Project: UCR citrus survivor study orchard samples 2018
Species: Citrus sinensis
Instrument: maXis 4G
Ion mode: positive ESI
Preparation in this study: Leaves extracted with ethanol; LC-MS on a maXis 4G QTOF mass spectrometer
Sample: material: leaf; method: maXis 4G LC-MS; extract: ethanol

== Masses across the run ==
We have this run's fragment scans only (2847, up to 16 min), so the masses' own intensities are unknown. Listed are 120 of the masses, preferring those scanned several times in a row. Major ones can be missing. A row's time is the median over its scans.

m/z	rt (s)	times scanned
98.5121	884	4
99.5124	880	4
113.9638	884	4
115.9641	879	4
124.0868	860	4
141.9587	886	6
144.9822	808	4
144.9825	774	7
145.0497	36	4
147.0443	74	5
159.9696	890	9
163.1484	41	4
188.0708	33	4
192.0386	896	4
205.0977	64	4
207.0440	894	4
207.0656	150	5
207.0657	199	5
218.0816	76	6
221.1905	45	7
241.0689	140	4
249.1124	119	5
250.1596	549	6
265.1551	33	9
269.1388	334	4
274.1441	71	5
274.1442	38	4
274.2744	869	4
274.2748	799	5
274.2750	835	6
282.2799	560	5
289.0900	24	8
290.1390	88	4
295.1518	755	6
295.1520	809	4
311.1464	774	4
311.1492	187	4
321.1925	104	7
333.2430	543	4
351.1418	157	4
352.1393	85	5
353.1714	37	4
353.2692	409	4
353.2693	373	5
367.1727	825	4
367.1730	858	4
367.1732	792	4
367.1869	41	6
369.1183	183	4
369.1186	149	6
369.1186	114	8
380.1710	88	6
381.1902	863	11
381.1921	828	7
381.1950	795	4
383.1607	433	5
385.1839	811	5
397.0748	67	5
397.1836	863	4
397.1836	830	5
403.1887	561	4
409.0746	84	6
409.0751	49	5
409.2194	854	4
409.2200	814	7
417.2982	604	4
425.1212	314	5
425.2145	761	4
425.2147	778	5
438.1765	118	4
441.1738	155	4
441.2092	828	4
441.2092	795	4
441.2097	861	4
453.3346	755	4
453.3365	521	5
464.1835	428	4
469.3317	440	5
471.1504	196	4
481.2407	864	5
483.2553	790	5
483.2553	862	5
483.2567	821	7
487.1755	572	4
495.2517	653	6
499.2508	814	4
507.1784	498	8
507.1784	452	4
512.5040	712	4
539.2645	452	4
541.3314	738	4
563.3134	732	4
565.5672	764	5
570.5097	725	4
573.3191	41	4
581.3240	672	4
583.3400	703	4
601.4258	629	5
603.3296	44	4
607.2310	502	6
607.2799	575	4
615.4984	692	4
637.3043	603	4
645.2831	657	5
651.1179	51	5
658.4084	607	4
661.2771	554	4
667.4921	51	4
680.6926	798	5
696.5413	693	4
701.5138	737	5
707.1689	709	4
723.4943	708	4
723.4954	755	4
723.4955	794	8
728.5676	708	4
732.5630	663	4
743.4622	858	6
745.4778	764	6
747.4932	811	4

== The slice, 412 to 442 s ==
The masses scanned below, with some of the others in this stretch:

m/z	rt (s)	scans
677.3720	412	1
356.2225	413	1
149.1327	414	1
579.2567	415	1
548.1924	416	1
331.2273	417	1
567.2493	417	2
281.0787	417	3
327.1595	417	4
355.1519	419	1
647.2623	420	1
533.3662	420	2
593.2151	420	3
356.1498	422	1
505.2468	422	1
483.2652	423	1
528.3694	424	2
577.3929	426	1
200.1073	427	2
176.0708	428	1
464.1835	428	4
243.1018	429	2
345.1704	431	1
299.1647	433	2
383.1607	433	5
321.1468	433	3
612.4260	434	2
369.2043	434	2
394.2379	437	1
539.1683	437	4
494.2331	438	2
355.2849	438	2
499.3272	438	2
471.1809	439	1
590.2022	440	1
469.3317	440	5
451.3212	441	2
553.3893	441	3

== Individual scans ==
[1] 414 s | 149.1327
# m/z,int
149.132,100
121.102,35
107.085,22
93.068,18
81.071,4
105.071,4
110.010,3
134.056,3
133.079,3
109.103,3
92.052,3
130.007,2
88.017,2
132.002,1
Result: Ion formula C11H17+; adduct and structure open. A better scan would help confirm this. Estimated probability 0.98.
Peak formulas, by exact mass: 81.071: C6H9+ (C5H8 lost); 105.071: C8H9+ (C3H8 lost); 107.085: C8H11+ (C3H6 lost); 121.102: C9H13+ (C2H4 lost); 149.132: C11H17+ (precursor)
Possible structures for C11H18O [M+H-H2O]+ (probability): 2-(4-methylcyclohex-3-en-1-yl)but-3-en-2-ol, C=CC(C)(O)C1CC=C(C)CC1 21%; Nopol, CC1(C)C2CC=C(CCO)C1C2 19%; 2,5,5-trimethyl-6-methylidenebicyclo[2.2.1]heptan-2-ol, C=C1C2CC(CC2(C)O)C1(C)C 13%; other 47%

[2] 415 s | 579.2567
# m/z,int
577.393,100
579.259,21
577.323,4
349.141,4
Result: Tentative composition C31H40NaO9+. Some main peaks are unassigned, so the spectrum may be mixed.

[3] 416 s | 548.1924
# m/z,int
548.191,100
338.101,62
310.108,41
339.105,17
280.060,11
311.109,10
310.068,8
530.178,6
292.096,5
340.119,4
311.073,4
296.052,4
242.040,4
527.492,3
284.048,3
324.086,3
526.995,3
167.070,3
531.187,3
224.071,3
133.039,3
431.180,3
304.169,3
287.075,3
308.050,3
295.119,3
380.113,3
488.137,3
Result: Tentatively COc1cc(C2Oc3ccc4c(=O)c5c(O)cc6c(c5n(C)c4c3OC2CO)C=CC(C)(C)O6)cc(OC)c1O or a related isomer (C30H29NO9, [M+H]+). Estimated probability 0.50.
Peak formulas, by exact mass: 167.070: C9H11O3+; 224.071: C14H10NO2+; 280.060: C16H10NO4+; 304.169: C21H22NO+; 310.068: C14H14O8+•; 310.108: C18H16NO4+; 324.086: C18H14NO5+; 338.101: C16H18O8+•; 340.119: C19H18NO5+; 380.113: C21H18NO6+ (C9H12O3 lost); 548.191: C30H30NO9+ (precursor)
Possible structures for C30H29NO9 [M+H]+ (probability): COc1cc(C2Oc3ccc4c(=O)c5c(O)cc6c(c5n(C)c4c3OC2CO)C=CC(C)(C)O6)cc(OC)c1O 31%; other 69%

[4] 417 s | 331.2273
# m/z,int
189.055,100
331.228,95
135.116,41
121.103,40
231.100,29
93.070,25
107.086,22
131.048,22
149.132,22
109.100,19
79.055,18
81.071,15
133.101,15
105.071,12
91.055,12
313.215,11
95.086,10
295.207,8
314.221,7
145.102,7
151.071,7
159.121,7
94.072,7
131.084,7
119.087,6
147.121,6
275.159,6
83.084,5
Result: Ion formula C21H31O3+; adduct and structure open. A better scan would help confirm this. Estimated probability 0.96.
Peak formulas, by exact mass: 79.055: C6H7+; 81.071: C6H9+; 93.070: C7H9+; 95.086: C7H11+; 107.086: C8H11+; 133.101: C10H13+ (C11H18O3 lost); 145.102: C11H13+ (C10H18O3 lost); 149.132: C11H17+ (C10H14O3 lost); 189.055: C11H9O3+ (C10H22 lost); 295.207: C21H27O+ (2 H2O lost); 331.228: C21H31O3+ (precursor)

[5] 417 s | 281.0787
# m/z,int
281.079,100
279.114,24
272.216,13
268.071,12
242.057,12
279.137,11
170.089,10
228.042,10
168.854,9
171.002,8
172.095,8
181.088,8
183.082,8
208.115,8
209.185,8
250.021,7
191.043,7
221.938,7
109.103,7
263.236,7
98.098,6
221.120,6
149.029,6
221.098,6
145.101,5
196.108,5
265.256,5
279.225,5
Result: Tentative composition C15H14NaO4+. A better scan would help confirm this.

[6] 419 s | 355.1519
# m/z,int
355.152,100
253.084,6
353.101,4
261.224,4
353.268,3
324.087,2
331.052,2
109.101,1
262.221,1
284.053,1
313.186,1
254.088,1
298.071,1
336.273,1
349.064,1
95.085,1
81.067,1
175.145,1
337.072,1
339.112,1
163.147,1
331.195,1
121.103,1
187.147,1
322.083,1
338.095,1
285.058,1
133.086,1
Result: Tentative composition C19H24NaO5+.

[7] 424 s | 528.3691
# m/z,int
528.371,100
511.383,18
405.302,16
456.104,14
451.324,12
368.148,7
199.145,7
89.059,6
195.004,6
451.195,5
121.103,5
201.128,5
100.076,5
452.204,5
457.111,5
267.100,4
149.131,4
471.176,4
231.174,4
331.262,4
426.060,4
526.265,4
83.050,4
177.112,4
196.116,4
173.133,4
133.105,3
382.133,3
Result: Tentative composition C32H50NO5+.

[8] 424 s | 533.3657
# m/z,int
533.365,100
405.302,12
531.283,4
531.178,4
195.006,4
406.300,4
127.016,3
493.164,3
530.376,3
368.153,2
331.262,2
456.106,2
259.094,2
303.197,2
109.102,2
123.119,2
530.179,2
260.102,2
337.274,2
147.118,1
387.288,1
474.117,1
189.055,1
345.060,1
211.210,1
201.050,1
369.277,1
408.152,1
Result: Tentative composition C26H54NaO9+. Another ion of the same compound would help confirm this.

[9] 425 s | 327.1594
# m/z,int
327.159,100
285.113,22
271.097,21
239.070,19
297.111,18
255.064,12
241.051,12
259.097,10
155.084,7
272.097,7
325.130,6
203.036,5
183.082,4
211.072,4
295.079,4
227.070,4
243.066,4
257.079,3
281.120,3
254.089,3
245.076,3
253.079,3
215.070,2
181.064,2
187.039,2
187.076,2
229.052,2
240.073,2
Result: C20H23O4+; most likely C20H22O4 as [M+H]+. No structure assigned.

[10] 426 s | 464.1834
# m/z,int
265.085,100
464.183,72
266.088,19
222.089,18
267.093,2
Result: Tentative formulas, best first: C20H31N3NaO6S+ 0.22.

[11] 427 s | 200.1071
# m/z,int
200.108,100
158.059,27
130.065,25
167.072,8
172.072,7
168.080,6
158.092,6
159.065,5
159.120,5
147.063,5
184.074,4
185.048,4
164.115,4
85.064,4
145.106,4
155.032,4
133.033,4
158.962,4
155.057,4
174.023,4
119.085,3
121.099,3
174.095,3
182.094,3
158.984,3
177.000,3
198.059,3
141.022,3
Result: C13H14NO+; most likely C13H13NO as [M+H]+. No structure assigned.

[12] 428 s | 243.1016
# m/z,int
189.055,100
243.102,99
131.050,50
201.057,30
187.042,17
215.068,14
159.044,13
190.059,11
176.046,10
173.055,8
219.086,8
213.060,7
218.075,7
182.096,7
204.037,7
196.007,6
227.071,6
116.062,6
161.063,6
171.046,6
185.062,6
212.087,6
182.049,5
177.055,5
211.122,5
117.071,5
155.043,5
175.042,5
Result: Ion formula C15H15O3+; adduct and structure open. A better scan would help confirm this. Estimated probability 0.98.
Peak formulas, by exact mass: 131.050: C9H7O+ (C6H8O2 lost); 159.044: C10H7O2+ (C5H8O lost); 176.046: C10H8O3+•; 177.055: C10H9O3+ (C5H6 lost); 189.055: C11H9O3+ (C4H6 lost); 227.071: C14H11O3+ (CH4 lost); 243.102: C15H15O3+ (precursor)
Possible structures for C15H16O4 [M+H-H2O]+ (probability): Auraptenol, C=C(C)C(O)Cc1c(OC)ccc2ccc(=O)oc12 28%; Micromarin F, COc1ccc2ccc(=O)oc2c1CC=C(C)CO 3%; other 69%

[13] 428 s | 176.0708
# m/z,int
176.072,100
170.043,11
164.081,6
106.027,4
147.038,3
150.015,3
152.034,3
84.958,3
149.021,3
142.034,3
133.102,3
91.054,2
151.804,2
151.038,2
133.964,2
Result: Tentative composition C10H10NO2+. A better scan would help confirm this.

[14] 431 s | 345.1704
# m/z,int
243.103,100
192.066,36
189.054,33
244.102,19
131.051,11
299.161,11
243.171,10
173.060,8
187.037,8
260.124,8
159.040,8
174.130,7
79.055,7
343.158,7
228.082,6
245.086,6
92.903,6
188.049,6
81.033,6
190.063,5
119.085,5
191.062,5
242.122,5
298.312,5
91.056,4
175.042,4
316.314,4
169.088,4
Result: C20H25O5+; most likely C20H24O5 as [M+H]+. No structure assigned. A better scan would help confirm this. Estimated probability 0.85.
Peak formulas, by exact mass: 79.055: C6H7+; 81.033: C5H5O+; 119.085: C9H11+; 173.060: C11H9O2+ (C9H16O3 lost); 189.054: C11H9O3+ (C9H16O2 lost); 243.103: C15H15O3+ (C5H10O2 lost)

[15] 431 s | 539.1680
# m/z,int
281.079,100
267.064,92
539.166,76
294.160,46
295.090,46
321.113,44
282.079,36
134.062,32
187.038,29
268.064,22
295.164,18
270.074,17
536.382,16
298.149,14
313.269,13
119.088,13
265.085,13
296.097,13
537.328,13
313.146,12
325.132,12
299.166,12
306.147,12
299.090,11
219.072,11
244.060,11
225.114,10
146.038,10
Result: Ion formula C30H28NaO8+; adduct and structure open. A better scan would help confirm this.

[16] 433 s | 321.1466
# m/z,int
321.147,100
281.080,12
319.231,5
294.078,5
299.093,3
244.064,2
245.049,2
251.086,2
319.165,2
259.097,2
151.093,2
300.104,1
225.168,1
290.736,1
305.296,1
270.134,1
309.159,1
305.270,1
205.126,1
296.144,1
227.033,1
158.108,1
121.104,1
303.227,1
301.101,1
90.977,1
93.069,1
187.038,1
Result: Ion formula C19H22NaO3+; adduct and structure open. Another ion of the same compound would help confirm this.

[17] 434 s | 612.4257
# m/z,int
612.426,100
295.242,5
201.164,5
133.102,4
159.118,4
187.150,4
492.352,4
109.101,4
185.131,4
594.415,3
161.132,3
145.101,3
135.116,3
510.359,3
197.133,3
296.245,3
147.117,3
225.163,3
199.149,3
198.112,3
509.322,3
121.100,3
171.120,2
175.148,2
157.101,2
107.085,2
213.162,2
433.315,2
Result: Tentative composition C37H58NO6+. Estimated probability 0.59.
Peak formulas, by exact mass: 107.085: C8H11+; 109.101: C8H13+; 133.102: C10H13+; 135.116: C10H15+; 145.101: C11H13+; 147.117: C11H15+; 157.101: C12H13+; 161.132: C12H17+; 175.148: C13H19+; 197.133: C15H17+; 198.112: C10H16NO3+; 201.164: C15H21+; 225.163: C17H21+; 295.242: C22H31+; 510.359: C32H48NO4+ (C5H10O2 lost); 594.415: C37H56NO5+ (H2O lost); 612.426: C37H58NO6+ (precursor)

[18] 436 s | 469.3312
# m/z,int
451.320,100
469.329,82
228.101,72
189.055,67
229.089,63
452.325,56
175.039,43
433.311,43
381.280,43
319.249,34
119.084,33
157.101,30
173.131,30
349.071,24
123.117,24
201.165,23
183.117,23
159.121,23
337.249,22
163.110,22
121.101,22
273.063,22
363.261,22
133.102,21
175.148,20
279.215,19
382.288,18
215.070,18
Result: Ion formula C30H45O4+; adduct and structure open.

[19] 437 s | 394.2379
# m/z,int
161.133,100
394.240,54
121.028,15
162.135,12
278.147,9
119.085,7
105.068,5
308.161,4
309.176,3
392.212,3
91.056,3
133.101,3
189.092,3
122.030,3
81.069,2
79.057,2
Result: Tentative composition C25H32NO3+. A better scan would help confirm this. Estimated probability 0.86.
Peak formulas, by exact mass: 119.085: C9H11+; 121.028: C7H5O2+; 161.133: C12H17+; 394.240: C25H32NO3+ (precursor)

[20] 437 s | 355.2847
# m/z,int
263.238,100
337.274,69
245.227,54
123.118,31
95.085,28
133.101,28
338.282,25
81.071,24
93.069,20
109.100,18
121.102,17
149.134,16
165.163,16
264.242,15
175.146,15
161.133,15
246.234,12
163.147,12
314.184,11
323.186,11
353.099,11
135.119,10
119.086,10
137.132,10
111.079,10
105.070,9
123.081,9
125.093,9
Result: Ion formula C21H39O4+; adduct and structure open.

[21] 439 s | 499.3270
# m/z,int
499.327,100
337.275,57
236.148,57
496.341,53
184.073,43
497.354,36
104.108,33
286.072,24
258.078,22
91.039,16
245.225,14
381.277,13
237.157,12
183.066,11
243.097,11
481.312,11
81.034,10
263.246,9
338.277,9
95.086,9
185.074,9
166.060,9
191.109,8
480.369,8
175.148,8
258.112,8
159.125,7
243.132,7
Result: Mass differences fit C6H10O5 to 337.275. Fragments with one fitting formula: 159.125 C6H15N4O+, 104.108 C5H14NO+, 91.039 C3H7O3+, 81.034 C5H5O+. Often a marker: 104.108 (choline); isomers are possible.

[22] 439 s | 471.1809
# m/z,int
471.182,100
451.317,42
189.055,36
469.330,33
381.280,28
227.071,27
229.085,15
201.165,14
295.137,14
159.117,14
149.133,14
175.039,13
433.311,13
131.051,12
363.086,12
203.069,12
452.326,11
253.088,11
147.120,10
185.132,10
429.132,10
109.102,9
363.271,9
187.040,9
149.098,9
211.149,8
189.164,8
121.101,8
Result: C29H27O6+; most likely C29H26O6 as [M+H]+. No structure assigned.

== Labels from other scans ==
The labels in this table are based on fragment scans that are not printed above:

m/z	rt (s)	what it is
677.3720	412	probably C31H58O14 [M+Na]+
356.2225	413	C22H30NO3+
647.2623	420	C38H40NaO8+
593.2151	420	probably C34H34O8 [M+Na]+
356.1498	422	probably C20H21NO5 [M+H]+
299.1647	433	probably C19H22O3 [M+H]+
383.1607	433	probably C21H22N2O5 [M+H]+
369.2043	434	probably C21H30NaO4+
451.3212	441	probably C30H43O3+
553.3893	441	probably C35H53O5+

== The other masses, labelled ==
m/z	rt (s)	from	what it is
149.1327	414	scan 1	probably C11H17+
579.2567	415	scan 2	tentatively C31H40NaO9+ (the spectrum may be mixed)
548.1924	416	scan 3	tentatively COc1cc(C2Oc3ccc4c(=O)c5c(O)cc6c(c5n(C)c4c3OC2CO)C=CC(C)(C)O6)cc(OC)c1O or an isomer, C30H29NO9 [M+H]+
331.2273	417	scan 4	probably C21H31O3+
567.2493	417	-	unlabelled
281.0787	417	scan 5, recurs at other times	tentatively C15H14NaO4+ (perhaps background, or a peak's tail)
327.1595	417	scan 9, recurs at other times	probably C20H22O4 [M+H]+ (perhaps background, or a peak's tail)
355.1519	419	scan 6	tentatively C19H24NaO5+
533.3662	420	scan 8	tentatively C26H54NaO9+
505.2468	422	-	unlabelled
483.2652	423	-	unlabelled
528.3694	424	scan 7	tentatively C32H50NO5+
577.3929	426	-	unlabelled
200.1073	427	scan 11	probably C13H13NO [M+H]+
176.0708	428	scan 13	tentatively C10H10NO2+
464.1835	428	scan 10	unlabelled
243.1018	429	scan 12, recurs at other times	probably C15H15O3+ (perhaps background, or a peak's tail)
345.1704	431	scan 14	probably C20H24O5 [M+H]+
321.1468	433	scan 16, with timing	probably [M+Na]+ of the molecule that gives 299.1647 (C19H22O3)
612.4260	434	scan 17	tentatively C37H58NO6+
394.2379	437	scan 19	tentatively C25H32NO3+
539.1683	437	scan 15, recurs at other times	probably C30H28NaO8+ (perhaps background, or a peak's tail)
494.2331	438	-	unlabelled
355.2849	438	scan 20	probably C21H39O4+
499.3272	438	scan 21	unlabelled
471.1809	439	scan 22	probably C29H26O6 [M+H]+
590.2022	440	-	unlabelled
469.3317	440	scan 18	probably C30H45O4+

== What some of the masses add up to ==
- At 433 s, 2 masses probably come from one molecule, C19H22O3: 299.1647 [M+H]+ and 321.1468 [M+Na]+.